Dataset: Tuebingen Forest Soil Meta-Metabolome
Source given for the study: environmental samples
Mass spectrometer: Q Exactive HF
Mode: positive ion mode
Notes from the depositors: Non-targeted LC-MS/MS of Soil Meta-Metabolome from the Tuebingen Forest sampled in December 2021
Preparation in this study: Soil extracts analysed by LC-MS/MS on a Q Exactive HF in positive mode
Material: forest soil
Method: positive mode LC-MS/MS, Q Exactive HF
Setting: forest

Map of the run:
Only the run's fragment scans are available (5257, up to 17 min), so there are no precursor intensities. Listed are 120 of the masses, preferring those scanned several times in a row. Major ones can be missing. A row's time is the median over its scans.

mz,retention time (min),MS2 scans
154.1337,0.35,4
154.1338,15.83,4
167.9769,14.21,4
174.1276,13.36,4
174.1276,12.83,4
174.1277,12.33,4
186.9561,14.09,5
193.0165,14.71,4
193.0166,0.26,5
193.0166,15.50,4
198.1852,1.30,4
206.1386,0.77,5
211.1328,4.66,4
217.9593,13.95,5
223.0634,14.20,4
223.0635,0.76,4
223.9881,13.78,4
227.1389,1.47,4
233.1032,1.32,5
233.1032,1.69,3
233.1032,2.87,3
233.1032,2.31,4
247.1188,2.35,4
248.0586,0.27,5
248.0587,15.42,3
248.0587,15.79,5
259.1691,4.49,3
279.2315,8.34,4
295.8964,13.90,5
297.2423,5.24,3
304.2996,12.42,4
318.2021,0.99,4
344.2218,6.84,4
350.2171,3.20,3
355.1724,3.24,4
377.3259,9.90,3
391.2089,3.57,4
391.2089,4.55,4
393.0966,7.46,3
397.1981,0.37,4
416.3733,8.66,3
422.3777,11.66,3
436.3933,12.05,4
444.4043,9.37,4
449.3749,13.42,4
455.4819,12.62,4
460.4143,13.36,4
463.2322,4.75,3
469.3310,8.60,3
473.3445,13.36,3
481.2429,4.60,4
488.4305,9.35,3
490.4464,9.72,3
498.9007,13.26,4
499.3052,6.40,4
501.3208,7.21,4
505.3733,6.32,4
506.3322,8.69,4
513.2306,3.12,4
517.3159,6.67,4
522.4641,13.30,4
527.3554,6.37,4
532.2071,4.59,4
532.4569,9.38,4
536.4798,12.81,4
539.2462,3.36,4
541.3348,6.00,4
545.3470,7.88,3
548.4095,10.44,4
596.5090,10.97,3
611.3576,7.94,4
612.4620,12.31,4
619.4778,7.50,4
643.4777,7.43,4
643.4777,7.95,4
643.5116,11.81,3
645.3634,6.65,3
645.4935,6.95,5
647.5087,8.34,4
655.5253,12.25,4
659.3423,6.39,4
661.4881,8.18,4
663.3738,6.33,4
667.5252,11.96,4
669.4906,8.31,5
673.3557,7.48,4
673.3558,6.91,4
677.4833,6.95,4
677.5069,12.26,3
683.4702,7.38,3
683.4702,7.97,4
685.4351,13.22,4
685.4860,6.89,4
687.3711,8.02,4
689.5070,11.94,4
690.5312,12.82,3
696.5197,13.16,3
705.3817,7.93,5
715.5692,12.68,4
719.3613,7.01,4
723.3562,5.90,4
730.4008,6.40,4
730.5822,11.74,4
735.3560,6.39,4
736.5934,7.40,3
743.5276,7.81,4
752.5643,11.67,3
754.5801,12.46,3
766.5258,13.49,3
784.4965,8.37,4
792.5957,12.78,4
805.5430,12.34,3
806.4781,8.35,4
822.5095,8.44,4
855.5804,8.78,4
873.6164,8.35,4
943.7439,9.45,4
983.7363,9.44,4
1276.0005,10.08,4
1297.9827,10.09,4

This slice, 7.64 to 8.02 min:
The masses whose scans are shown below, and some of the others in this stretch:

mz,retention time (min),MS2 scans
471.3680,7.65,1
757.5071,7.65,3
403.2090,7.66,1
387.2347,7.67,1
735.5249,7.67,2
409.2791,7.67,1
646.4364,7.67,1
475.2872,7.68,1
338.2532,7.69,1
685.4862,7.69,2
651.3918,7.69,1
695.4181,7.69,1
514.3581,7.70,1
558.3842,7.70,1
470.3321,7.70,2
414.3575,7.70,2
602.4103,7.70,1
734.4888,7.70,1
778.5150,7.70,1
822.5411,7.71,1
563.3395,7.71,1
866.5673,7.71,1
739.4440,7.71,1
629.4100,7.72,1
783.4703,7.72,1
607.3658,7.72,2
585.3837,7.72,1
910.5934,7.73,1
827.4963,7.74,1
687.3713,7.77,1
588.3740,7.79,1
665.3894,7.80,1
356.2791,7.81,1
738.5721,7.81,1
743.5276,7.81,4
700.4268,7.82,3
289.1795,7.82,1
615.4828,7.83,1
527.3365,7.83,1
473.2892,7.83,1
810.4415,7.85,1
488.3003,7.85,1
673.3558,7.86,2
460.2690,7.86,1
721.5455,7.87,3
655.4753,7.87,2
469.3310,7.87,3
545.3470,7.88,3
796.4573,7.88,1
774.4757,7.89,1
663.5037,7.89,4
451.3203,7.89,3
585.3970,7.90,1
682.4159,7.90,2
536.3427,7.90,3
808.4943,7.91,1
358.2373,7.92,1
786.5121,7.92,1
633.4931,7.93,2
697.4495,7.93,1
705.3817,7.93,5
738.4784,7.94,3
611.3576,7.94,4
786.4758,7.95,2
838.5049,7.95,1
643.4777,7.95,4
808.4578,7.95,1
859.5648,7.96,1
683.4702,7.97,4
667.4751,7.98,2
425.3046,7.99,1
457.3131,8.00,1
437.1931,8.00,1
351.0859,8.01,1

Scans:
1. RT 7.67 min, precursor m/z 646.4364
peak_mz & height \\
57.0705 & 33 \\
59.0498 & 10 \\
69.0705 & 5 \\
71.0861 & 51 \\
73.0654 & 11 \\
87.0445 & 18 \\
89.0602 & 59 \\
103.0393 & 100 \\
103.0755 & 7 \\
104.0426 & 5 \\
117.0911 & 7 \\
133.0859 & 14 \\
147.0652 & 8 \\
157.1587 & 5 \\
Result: [M+NH4]+ of C30H60O13; best candidate, uncertain: CCCCCCCCOCCOCCOCCOCCOCCOCCOCCOCCOCCOCCOCC(=O)O. Estimated probability 0.64. Likely class: Carboxylic acids and derivatives.
Structure candidates for C30H60O13 [M+NH4]+, most likely first:
- 64% CCCCCCCCOCCOCCOCCOCCOCCOCCOCCOCCOCCOCCOCC(=O)O
- 36% other
Fragment ions:
- 57.0705 C4H9+
- 59.0498 C3H7O+
- 69.0705 C5H9+
- 71.0861 C5H11+
- 73.0654 C4H9O+
- 87.0445 C4H7O2+
- 89.0602 C4H9O2+
- 103.0393 C4H7O3+
- 103.0755 C5H11O2+
- 117.0911 C6H13O2+
- 147.0652 C6H11O4+
- 157.1587 C10H21O+

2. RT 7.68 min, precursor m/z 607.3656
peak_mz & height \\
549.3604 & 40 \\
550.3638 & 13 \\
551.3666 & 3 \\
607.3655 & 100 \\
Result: Ion formula probably C28H56NaO12+. Another ion of the same compound would help confirm this. Estimated probability 0.82.
Fragment ions:
- 549.3604 C26H54NaO10+ (loss of C2H2O2)
- 607.3655 C28H56NaO12+ precursor

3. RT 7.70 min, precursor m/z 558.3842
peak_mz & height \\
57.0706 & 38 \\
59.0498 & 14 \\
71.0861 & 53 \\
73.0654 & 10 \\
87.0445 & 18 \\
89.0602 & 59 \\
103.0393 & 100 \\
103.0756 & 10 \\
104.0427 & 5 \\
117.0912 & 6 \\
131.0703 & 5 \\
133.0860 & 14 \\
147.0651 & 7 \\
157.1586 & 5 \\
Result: [M+NH4]+ of C26H52O11; best candidate, uncertain: CCCCCCCCOCCOCCOCCOCCOCCOCCOCCOCCOCC(=O)O. Estimated probability 0.52.
Structure candidates for C26H52O11 [M+NH4]+, most likely first:
- 52% CCCCCCCCOCCOCCOCCOCCOCCOCCOCCOCCOCC(=O)O
- 48% other
Fragment ions:
- 57.0706 C4H9+
- 59.0498 C3H7O+
- 71.0861 C5H11+
- 73.0654 C4H9O+
- 87.0445 C4H7O2+
- 89.0602 C4H9O2+
- 103.0393 C4H7O3+
- 103.0756 C5H11O2+
- 117.0912 C6H13O2+
- 131.0703 C6H11O3+
- 147.0651 C6H11O4+
- 157.1586 C10H21O+

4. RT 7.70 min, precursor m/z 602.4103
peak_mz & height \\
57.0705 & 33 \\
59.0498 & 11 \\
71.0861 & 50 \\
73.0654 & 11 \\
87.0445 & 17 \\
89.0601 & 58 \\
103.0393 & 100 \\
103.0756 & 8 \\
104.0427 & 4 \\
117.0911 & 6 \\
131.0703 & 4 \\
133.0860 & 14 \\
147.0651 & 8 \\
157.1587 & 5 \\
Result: [M+NH4]+ of C28H56O12; best candidate, uncertain: CCCCCCCCOCCOCCOCCOCCOCCOCCOCCOCCOCCOCC(=O)O. Estimated probability 0.63. Likely class: Carboxylic acids and derivatives.
Structure candidates for C28H56O12 [M+NH4]+, most likely first:
- 63% CCCCCCCCOCCOCCOCCOCCOCCOCCOCCOCCOCCOCC(=O)O
- 37% other
Fragment ions:
- 57.0705 C4H9+
- 59.0498 C3H7O+
- 71.0861 C5H11+
- 73.0654 C4H9O+
- 87.0445 C4H7O2+
- 89.0601 C4H9O2+
- 103.0393 C4H7O3+
- 103.0756 C5H11O2+
- 117.0911 C6H13O2+
- 131.0703 C6H11O3+
- 147.0651 C6H11O4+
- 157.1587 C10H21O+

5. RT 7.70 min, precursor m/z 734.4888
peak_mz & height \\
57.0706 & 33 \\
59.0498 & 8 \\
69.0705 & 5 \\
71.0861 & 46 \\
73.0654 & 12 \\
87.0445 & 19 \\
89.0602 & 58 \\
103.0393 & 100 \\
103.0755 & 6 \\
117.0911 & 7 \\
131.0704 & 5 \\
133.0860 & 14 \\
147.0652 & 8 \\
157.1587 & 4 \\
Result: [M+NH4]+ of C34H68O15; best candidate, uncertain: CCCCCCCCOCCOCCOCCOCCOCCOCCOCCOCCOCCOCCOCCOCCOCC(=O)O. Estimated probability 0.63. Likely class: Carboxylic acids and derivatives.
Structure candidates for C34H68O15 [M+NH4]+, most likely first:
- 63% CCCCCCCCOCCOCCOCCOCCOCCOCCOCCOCCOCCOCCOCCOCCOCC(=O)O
- 37% other
Fragment ions:
- 57.0706 C4H9+
- 59.0498 C3H7O+
- 69.0705 C5H9+
- 71.0861 C5H11+
- 73.0654 C4H9O+
- 87.0445 C4H7O2+
- 89.0602 C4H9O2+
- 103.0393 C4H7O3+
- 103.0755 C5H11O2+
- 117.0911 C6H13O2+
- 131.0704 C6H11O3+
- 147.0652 C6H11O4+
- 157.1587 C10H21O+

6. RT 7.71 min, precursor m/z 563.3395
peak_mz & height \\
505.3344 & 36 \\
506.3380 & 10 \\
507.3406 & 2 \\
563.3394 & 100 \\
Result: Elutes with scan 3, and together they fit one molecule, C26H52O11, as [M+NH4]+ there and [M+Na]+ here. [M+Na]+ of C26H52O11; best candidate, uncertain: CCCCCCCCOCCOCCOCCOCCOCCOCCOCCOCCOCC(=O)O. Estimated probability 0.65. Likely class: Carboxylic acids and derivatives.
Structure candidates for C26H52O11 [M+Na]+, most likely first:
- 65% CCCCCCCCOCCOCCOCCOCCOCCOCCOCCOCCOCC(=O)O
- 35% other
Fragment ions:
- 505.3344 C24H50NaO9+ (loss of C2H2O2)
- 563.3394 C26H52NaO11+ precursor

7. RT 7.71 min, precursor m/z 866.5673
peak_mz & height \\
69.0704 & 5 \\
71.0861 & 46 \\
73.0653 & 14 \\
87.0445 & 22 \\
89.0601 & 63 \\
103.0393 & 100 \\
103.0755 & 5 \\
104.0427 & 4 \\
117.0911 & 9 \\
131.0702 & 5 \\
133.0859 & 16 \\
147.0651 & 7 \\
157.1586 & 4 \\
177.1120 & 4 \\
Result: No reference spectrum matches. No confident formula. Fragments with one fitting formula: 147.0651 C6H11O4+, 131.0702 C6H11O3+, 117.0911 C6H13O2+, 103.0393 C4H7O3+, 89.0601 C4H9O2+, 87.0445 C4H7O2+.

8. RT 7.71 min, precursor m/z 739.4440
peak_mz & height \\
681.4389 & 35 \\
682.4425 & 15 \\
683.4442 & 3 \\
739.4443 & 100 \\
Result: Elutes with scan 5, and the two masses fit one molecule, C34H68O15, as [M+NH4]+ there and [M+Na]+ here. [M+Na]+ of C34H68O15; best candidate, uncertain: CCCCCCCCOCCOCCOCCOCCOCCOCCOCCOCCOCCOCCOCCOCCOCC(=O)O. Another ion of the same compound would help confirm this. Estimated probability 0.58.
Fragment ions:
- 681.4389 C32H66NaO13+ (loss of C2H2O2)
- 739.4443 C34H68NaO15+ precursor

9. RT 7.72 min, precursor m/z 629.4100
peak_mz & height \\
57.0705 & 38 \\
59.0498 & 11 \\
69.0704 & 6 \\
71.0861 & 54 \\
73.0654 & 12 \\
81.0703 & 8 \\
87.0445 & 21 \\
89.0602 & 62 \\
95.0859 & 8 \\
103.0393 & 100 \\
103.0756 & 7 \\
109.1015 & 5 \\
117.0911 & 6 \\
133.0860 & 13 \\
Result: Elutes with scan 1, and together they fit one molecule, C30H60O13, as [M+NH4]+ there and [M+H]+ here. The ion is then C30H61O13+.
Fragment ions:
- 57.0705 C4H9+
- 59.0498 C3H7O+
- 69.0704 C5H9+
- 71.0861 C5H11+
- 73.0654 C4H9O+
- 81.0703 C6H9+
- 87.0445 C4H7O2+
- 89.0602 C4H9O2+
- 95.0859 C7H11+
- 103.0393 C4H7O3+
- 103.0756 C5H11O2+
- 109.1015 C8H13+
- 117.0911 C6H13O2+

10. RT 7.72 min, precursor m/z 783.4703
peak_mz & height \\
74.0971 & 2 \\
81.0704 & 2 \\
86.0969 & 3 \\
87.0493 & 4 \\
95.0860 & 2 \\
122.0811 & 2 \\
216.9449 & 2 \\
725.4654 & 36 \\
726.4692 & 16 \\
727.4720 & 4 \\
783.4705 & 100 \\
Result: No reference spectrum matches. No confident formula. Fragments with one fitting formula: 122.0811 C4H12NO3+, 95.0860 C7H11+, 86.0969 C5H12N+.

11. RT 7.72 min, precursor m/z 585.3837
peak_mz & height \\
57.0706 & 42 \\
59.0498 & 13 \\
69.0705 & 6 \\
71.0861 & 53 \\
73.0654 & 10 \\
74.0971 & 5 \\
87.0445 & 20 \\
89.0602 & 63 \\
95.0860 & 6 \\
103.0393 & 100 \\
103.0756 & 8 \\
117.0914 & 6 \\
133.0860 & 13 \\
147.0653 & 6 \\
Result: Comes out with scan 4, and together they fit one molecule, C28H56O12, as [M+NH4]+ there and [M+H]+ here. So this ion is probably C28H57O12+.
Fragment ions:
- 57.0706 C4H9+
- 59.0498 C3H7O+
- 69.0705 C5H9+
- 71.0861 C5H11+
- 73.0654 C4H9O+
- 87.0445 C4H7O2+
- 89.0602 C4H9O2+
- 95.0860 C7H11+
- 103.0393 C4H7O3+
- 103.0756 C5H11O2+
- 117.0914 C6H13O2+
- 147.0653 C6H11O4+

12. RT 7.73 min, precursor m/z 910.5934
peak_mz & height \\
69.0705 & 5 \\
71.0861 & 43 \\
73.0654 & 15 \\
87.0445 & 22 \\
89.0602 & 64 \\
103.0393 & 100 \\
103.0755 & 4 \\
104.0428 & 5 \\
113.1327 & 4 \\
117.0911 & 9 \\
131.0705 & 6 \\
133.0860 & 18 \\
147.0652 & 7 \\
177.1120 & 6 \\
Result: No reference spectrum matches. No confident formula. Fragments with one fitting formula: 147.0652 C6H11O4+, 131.0705 C6H11O3+, 117.0911 C6H13O2+, 103.0393 C4H7O3+, 89.0602 C4H9O2+, 87.0445 C4H7O2+.

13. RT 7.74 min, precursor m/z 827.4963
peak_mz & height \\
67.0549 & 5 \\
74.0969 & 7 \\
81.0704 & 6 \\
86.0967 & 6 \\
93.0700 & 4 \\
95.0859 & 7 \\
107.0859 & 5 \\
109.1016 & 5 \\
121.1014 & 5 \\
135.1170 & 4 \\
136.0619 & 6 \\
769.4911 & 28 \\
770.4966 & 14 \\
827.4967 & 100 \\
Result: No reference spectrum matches. No confident formula. Fragments with one fitting formula: 136.0619 C5H6N5+, 109.1016 C8H13+, 107.0859 C8H11+, 95.0859 C7H11+, 93.0700 C7H9+, 86.0967 C5H12N+, 81.0704 C6H9+, 74.0969 C4H12N+.

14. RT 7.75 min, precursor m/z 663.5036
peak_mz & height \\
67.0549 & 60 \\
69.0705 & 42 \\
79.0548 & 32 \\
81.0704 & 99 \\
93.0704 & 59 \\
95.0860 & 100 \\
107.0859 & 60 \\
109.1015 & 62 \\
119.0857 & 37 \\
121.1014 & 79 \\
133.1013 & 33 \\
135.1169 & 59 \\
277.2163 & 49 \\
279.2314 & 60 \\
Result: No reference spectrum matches. No confident formula. Fragments with one fitting formula: 119.0857 C9H11+, 109.1015 C8H13+, 107.0859 C8H11+, 95.0860 C7H11+, 93.0704 C7H9+, 81.0704 C6H9+.

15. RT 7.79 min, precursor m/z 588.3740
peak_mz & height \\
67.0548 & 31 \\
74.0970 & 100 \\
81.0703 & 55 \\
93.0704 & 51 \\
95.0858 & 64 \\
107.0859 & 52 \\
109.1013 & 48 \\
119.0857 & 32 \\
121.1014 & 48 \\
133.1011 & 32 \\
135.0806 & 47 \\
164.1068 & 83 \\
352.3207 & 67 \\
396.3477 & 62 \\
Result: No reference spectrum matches. No confident formula. Fragments with one fitting formula: 164.1068 C10H14NO+, 135.0806 C9H11O+, 119.0857 C9H11+, 109.1013 C8H13+, 107.0859 C8H11+, 95.0858 C7H11+, 93.0704 C7H9+, 81.0703 C6H9+.

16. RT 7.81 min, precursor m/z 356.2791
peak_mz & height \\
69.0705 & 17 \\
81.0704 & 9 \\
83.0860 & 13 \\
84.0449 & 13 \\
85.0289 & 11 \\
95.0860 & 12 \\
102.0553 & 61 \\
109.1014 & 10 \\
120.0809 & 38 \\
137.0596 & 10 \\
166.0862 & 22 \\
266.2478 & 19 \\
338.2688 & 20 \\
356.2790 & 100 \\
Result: The ion is C20H38NO4+. Estimated probability 0.99.
Fragment ions:
- 69.0705 C5H9+
- 81.0704 C6H9+
- 83.0860 C6H11+
- 84.0449 C4H6NO+
- 85.0289 C4H5O2+
- 95.0860 C7H11+
- 102.0553 C4H8NO2+
- 109.1014 C8H13+
- 120.0809 C8H10N+
- 137.0596 C8H9O2+
- 166.0862 C9H12NO2+
- 266.2478 C17H32NO+ (loss of C3H6O3)
- 338.2688 C20H36NO3+ (loss of H2O)
- 356.2790 C20H38NO4+ precursor

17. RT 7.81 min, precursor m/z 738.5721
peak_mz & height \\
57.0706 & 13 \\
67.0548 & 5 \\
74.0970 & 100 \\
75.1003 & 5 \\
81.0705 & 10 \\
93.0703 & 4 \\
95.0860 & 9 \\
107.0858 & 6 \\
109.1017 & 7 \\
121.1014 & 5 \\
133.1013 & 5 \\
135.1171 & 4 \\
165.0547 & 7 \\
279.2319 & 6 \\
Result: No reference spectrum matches. No confident formula. Fragments with one fitting formula: 109.1017 C8H13+, 107.0858 C8H11+, 95.0860 C7H11+.

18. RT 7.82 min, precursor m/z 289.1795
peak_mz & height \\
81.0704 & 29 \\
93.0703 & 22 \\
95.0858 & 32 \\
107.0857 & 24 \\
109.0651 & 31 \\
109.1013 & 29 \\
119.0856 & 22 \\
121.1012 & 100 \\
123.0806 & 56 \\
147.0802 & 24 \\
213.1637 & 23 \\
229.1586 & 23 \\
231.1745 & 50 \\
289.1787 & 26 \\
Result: The ion is C18H25O3+. Estimated probability 0.98.
Fragment ions:
- 81.0704 C6H9+
- 93.0703 C7H9+ (loss of C11H16O3)
- 95.0858 C7H11+ (loss of C11H14O3)
- 107.0857 C8H11+ (loss of C10H14O3)
- 109.0651 C7H9O+ (loss of C11H16O2)
- 109.1013 C8H13+ (loss of C10H12O3)
- 119.0856 C9H11+ (loss of C9H14O3)
- 123.0806 C8H11O+ (loss of C10H14O2)
- 147.0802 C10H11O+ (loss of C8H14O2)
- 213.1637 C16H21+ (loss of C2H4O3)
- 229.1586 C16H21O+ (loss of C2H4O2)
- 231.1745 C16H23O+ (loss of C2H2O2)
- 289.1787 C18H25O3+ precursor

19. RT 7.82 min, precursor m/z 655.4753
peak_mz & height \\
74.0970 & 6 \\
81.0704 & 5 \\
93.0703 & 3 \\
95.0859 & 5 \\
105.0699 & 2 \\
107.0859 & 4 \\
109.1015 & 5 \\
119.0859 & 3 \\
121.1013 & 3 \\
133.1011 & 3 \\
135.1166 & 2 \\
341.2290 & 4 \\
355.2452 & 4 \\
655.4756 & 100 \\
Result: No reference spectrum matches. No confident formula. Fragments with one fitting formula: 119.0859 C9H11+, 109.1015 C8H13+, 107.0859 C8H11+, 105.0699 C8H9+, 95.0859 C7H11+, 93.0703 C7H9+, 81.0704 C6H9+.

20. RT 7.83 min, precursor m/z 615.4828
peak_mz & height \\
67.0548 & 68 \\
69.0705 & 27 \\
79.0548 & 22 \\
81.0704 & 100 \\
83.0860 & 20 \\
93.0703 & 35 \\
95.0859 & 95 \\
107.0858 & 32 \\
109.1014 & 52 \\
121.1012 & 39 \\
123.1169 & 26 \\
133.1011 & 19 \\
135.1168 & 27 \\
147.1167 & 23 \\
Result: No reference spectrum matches. No confident formula. Fragments with one fitting formula: 109.1014 C8H13+, 107.0858 C8H11+, 95.0859 C7H11+, 93.0703 C7H9+, 83.0860 C6H11+, 81.0704 C6H9+, 79.0548 C6H7+.

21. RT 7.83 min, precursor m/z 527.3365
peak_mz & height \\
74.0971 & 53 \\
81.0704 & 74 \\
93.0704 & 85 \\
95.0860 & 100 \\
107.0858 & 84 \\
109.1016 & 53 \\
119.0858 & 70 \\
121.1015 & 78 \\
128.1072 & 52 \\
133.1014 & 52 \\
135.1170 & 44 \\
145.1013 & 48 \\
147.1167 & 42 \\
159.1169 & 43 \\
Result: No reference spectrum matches. No confident formula. Fragments with one fitting formula: 128.1072 C7H14NO+, 119.0858 C9H11+, 109.1016 C8H13+, 107.0858 C8H11+, 95.0860 C7H11+, 93.0704 C7H9+.

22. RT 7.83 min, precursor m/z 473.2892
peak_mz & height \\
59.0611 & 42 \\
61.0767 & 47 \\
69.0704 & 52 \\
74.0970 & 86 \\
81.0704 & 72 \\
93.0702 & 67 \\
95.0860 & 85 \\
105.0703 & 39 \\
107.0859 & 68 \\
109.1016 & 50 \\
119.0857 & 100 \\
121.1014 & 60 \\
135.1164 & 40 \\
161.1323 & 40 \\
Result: Ion formula probably C28H41O6+. The call may need more than this one scan. Estimated probability 0.67.
Structure candidates for C28H40O6 [M+H]+, most likely first:
- 12% Macrocarpal E, CC(C)CC(c1c(O)c(C=O)c(O)c(C=O)c1O)C1CCC(C)C2=CC(C(C)(C)O)CCC21C
- 6% CC(C)CC(=O)c1c(O)c(C=O)c(O)c(CC2(C)CC3C(C2)C(C)(O)CCC2C3C2(C)C)c1O
- 4% CC(C)CC(=O)c1c(O)c(C=O)c(O)c(CC2(C)CCC3C2=CC(C(C)(C)O)CCC3C)c1O
- 4% C=C1CCC(Cc2c(O)c(C=O)c(O)c(C(=O)CC(C)C)c2O)C2(C)CCC(C(C)(C)O)CC12
- 74% other
Fragment ions:
- 69.0704 C5H9+
- 81.0704 C6H9+
- 93.0702 C7H9+
- 95.0860 C7H11+
- 105.0703 C8H9+
- 107.0859 C8H11+
- 109.1016 C8H13+
- 119.0857 C9H11+
- 161.1323 C12H17+

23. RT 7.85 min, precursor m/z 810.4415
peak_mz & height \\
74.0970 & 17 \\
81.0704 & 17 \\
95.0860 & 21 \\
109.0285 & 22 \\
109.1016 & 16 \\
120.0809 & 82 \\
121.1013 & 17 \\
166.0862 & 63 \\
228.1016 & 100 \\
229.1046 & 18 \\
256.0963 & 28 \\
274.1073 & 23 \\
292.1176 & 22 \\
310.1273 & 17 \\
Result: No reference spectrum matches. No confident formula. Fragments with one fitting formula: 120.0809 C8H10N+, 109.1016 C8H13+, 109.0285 C6H5O2+, 95.0860 C7H11+, 81.0704 C6H9+.

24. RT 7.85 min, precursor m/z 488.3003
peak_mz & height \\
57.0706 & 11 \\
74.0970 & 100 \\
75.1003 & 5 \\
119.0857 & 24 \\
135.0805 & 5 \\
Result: Ion formula probably C28H42NO6+. This scan alone may not settle the call. Estimated probability 0.81.
Fragment ions:
- 57.0706 C4H9+
- 119.0857 C9H11+
- 135.0805 C9H11O+

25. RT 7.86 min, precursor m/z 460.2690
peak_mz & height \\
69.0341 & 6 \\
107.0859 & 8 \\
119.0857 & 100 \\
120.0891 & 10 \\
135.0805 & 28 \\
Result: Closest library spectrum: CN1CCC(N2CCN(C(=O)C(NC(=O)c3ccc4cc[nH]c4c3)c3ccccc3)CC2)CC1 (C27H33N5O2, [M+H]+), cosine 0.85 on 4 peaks; too weak to name it. Formula candidates: C26H38NO6+, score 0.77. Assuming C26H38NO6+: fragment formulas: 135.0805 C9H11O+, 119.0857 C9H11+, 107.0859 C8H11+, 69.0341 C4H5O+.

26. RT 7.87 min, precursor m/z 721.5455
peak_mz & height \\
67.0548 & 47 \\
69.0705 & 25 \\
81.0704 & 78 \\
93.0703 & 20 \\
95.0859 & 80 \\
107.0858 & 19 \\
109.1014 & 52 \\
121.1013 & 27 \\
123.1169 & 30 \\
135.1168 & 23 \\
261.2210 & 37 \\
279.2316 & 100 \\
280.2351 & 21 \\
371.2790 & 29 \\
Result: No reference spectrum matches. No confident formula. Fragments with one fitting formula: 109.1014 C8H13+, 107.0858 C8H11+, 95.0859 C7H11+, 93.0703 C7H9+, 81.0704 C6H9+.

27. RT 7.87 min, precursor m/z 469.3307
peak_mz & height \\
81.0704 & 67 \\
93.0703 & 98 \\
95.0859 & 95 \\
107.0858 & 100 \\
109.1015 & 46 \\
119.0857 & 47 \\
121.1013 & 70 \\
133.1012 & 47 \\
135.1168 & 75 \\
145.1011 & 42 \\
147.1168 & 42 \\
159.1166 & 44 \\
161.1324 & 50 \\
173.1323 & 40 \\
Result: The ion is C30H45O4+. Estimated probability 1.00. Likely class: Prenol lipids.
Fragment ions:
- 81.0704 C6H9+
- 93.0703 C7H9+
- 95.0859 C7H11+
- 107.0858 C8H11+
- 109.1015 C8H13+
- 119.0857 C9H11+
- 161.1324 C12H17+
- 173.1323 C13H17+

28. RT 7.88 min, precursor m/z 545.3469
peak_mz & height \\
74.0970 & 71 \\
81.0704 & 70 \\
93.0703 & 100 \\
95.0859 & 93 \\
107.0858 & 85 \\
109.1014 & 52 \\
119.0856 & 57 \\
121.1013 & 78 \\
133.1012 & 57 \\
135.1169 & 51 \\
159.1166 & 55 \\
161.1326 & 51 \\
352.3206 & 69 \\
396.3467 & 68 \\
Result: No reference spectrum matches. No confident formula. Fragments with one fitting formula: 161.1326 C12H17+, 119.0856 C9H11+, 109.1014 C8H13+, 107.0858 C8H11+, 95.0859 C7H11+, 93.0703 C7H9+, 81.0704 C6H9+.

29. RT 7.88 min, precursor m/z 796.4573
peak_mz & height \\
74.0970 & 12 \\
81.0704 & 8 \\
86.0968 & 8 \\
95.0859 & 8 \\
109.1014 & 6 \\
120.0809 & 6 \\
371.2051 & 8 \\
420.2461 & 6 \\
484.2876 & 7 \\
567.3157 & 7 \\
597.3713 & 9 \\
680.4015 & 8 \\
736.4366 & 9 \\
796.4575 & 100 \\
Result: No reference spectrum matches. No confident formula. Mass differences fit C2H4O2 to 736.4366. Fragments with one fitting formula: 120.0809 C8H10N+, 109.1014 C8H13+, 95.0859 C7H11+, 86.0968 C5H12N+, 81.0704 C6H9+.

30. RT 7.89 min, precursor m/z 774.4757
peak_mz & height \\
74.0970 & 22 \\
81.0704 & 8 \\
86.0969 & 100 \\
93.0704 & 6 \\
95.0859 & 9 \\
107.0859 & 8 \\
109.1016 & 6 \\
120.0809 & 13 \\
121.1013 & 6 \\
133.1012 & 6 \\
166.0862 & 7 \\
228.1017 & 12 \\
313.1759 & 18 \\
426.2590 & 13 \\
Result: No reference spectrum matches. No confident formula. Fragments with one fitting formula: 120.0809 C8H10N+, 109.1016 C8H13+, 107.0859 C8H11+, 95.0859 C7H11+, 93.0704 C7H9+, 86.0969 C5H12N+, 81.0704 C6H9+.

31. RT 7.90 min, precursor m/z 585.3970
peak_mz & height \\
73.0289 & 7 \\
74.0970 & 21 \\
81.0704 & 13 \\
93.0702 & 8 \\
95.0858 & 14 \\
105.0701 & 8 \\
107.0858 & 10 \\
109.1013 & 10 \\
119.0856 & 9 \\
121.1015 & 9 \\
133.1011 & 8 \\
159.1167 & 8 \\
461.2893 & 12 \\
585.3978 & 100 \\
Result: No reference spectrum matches. No confident formula. Fragments with one fitting formula: 119.0856 C9H11+, 109.1013 C8H13+, 107.0858 C8H11+, 105.0701 C8H9+, 95.0858 C7H11+, 93.0702 C7H9+, 81.0704 C6H9+, 74.0970 C4H12N+, 73.0289 C3H5O2+.

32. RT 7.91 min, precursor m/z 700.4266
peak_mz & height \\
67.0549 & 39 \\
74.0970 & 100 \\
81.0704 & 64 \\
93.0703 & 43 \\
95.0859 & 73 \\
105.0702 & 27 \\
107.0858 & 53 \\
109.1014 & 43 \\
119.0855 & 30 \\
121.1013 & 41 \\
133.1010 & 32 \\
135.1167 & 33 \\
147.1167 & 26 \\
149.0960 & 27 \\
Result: The ion is C36H62NO12+. Estimated probability 0.98.
Fragment ions:
- 67.0549 C5H7+
- 81.0704 C6H9+
- 93.0703 C7H9+
- 95.0859 C7H11+
- 105.0702 C8H9+
- 107.0858 C8H11+
- 109.1014 C8H13+
- 119.0855 C9H11+
- 149.0960 C10H13O+

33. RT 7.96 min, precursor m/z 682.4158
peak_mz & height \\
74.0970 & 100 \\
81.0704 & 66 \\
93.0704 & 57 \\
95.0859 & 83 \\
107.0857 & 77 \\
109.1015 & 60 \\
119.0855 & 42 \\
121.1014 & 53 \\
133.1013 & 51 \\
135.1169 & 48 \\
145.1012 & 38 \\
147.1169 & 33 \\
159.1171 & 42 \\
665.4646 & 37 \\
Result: The ion is C36H60NO11+. Estimated probability 1.00.
Fragment ions:
- 81.0704 C6H9+
- 93.0704 C7H9+
- 95.0859 C7H11+
- 107.0857 C8H11+
- 109.1015 C8H13+
- 119.0855 C9H11+

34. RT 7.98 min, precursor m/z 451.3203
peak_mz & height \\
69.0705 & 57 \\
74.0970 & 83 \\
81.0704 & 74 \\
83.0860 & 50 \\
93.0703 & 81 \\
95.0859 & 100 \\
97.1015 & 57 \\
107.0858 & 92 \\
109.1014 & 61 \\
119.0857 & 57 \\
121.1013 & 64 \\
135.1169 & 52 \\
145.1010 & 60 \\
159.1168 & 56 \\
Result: The ion is C30H43O3+. Estimated probability 0.99.
Fragment ions:
- 69.0705 C5H9+
- 81.0704 C6H9+
- 83.0860 C6H11+
- 93.0703 C7H9+
- 95.0859 C7H11+
- 97.1015 C7H13+
- 107.0858 C8H11+
- 109.1014 C8H13+
- 119.0857 C9H11+

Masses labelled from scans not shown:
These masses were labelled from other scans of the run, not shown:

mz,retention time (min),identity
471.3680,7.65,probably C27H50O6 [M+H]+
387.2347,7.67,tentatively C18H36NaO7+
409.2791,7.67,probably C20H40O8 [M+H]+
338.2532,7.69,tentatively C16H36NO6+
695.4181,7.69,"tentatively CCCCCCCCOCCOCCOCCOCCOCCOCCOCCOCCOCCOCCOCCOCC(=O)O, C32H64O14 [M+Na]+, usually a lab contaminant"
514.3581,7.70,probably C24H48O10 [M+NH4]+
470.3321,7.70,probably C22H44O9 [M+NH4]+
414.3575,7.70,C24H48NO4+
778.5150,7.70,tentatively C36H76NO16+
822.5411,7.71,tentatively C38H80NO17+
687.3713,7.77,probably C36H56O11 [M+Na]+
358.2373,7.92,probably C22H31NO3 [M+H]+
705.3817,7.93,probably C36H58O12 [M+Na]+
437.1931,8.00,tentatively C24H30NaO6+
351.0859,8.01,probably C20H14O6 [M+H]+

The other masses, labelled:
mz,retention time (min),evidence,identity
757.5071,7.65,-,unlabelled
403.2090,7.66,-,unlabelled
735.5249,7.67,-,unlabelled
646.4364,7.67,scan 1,"tentatively CCCCCCCCOCCOCCOCCOCCOCCOCCOCCOCCOCCOCCOCC(=O)O, C30H60O13 [M+NH4]+, usually a lab contaminant"
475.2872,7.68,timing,probably [M+Na]+ of the molecule that gives 470.3321 (C22H44O9)
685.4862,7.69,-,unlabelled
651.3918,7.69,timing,"probably [M+Na]+ of the molecule that gives 646.4364 (C30H60O13), usually a lab contaminant"
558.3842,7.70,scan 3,"tentatively CCCCCCCCOCCOCCOCCOCCOCCOCCOCCOCCOCC(=O)O, C26H52O11 [M+NH4]+, usually a lab contaminant"
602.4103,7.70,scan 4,"tentatively CCCCCCCCOCCOCCOCCOCCOCCOCCOCCOCCOCCOCC(=O)O, C28H56O12 [M+NH4]+, usually a lab contaminant"
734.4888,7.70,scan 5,"tentatively CCCCCCCCOCCOCCOCCOCCOCCOCCOCCOCCOCCOCCOCCOCCOCC(=O)O, C34H68O15 [M+NH4]+, usually a lab contaminant"
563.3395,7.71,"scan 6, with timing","probably [M+Na]+ of the molecule that gives 558.3842 (tentatively CCCCCCCCOCCOCCOCCOCCOCCOCCOCCOCCOCC(=O)O), usually a lab contaminant"
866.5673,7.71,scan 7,unlabelled
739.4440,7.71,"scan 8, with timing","probably [M+Na]+ of the molecule that gives 734.4888 (C34H68O15), usually a lab contaminant"
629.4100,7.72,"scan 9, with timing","probably [M+H]+ of the molecule that gives 646.4364 (C30H60O13), usually a lab contaminant"
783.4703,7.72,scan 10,unlabelled
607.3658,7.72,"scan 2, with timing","probably [M+Na]+ of the molecule that gives 602.4103 (tentatively CCCCCCCCOCCOCCOCCOCCOCCOCCOCCOCCOCCOCC(=O)O), usually a lab contaminant"
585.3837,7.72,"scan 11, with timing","probably [M+H]+ of the molecule that gives 602.4103 (tentatively CCCCCCCCOCCOCCOCCOCCOCCOCCOCCOCCOCCOCC(=O)O), usually a lab contaminant"
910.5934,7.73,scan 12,unlabelled
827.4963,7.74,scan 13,unlabelled
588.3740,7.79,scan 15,unlabelled
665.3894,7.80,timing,probably [M+H]+ of the molecule that gives 687.3713 (C36H56O11)
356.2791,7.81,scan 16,C20H38NO4+
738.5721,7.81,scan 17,unlabelled
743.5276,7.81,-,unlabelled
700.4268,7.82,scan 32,C36H62NO12+
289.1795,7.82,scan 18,C18H25O3+
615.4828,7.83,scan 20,unlabelled
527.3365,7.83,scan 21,unlabelled
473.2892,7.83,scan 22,tentatively C28H41O6+
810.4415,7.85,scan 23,unlabelled
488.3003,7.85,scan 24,tentatively C28H42NO6+
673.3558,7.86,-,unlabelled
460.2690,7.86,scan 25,unlabelled
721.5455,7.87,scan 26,unlabelled
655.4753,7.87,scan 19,unlabelled
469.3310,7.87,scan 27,C30H45O4+
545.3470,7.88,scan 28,unlabelled
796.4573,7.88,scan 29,unlabelled
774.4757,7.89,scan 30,unlabelled
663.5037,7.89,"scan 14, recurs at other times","unlabelled (perhaps background, or a peak's tail)"
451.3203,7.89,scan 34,C30H43O3+
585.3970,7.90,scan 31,unlabelled
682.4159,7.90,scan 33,C36H60NO11+
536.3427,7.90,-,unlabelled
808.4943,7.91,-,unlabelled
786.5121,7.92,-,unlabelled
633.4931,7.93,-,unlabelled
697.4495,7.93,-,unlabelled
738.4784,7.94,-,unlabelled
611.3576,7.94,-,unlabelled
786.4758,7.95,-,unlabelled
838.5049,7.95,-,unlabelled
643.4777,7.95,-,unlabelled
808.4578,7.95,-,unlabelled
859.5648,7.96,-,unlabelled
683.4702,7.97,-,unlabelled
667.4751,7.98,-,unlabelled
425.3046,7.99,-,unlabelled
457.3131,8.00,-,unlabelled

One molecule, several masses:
- At 7.67 min, 3 masses probably come from one molecule, tentatively CCCCCCCCOCCOCCOCCOCCOCCOCCOCCOCCOCCOCCOCC(=O)O (C30H60O13), usually a lab contaminant: 646.4364 [M+NH4]+, 629.4100 [M+H]+ and 651.3918 [M+Na]+.
- At 7.70 min, 2 masses probably come from one molecule, tentatively CCCCCCCCOCCOCCOCCOCCOCCOCCOCCOCCOCC(=O)O (C26H52O11), usually a lab contaminant: 558.3842 [M+NH4]+ and 563.3395 [M+Na]+.
- At 7.70 min, 2 masses probably come from one molecule, C22H44O9: 470.3321 [M+NH4]+ and 475.2872 [M+Na]+.
- At 7.70 min, 3 masses probably come from one molecule, tentatively CCCCCCCCOCCOCCOCCOCCOCCOCCOCCOCCOCCOCC(=O)O (C28H56O12), usually a lab contaminant: 602.4103 [M+NH4]+, 585.3837 [M+H]+ and 607.3658 [M+Na]+.
- At 7.70 min, 2 masses probably come from one molecule, tentatively CCCCCCCCOCCOCCOCCOCCOCCOCCOCCOCCOCCOCCOCCOCCOCC(=O)O (C34H68O15), usually a lab contaminant: 734.4888 [M+NH4]+ and 739.4440 [M+Na]+.
- At 7.77 min, 2 masses probably come from one molecule, C36H56O11: 687.3713 [M+Na]+ and 665.3894 [M+H]+.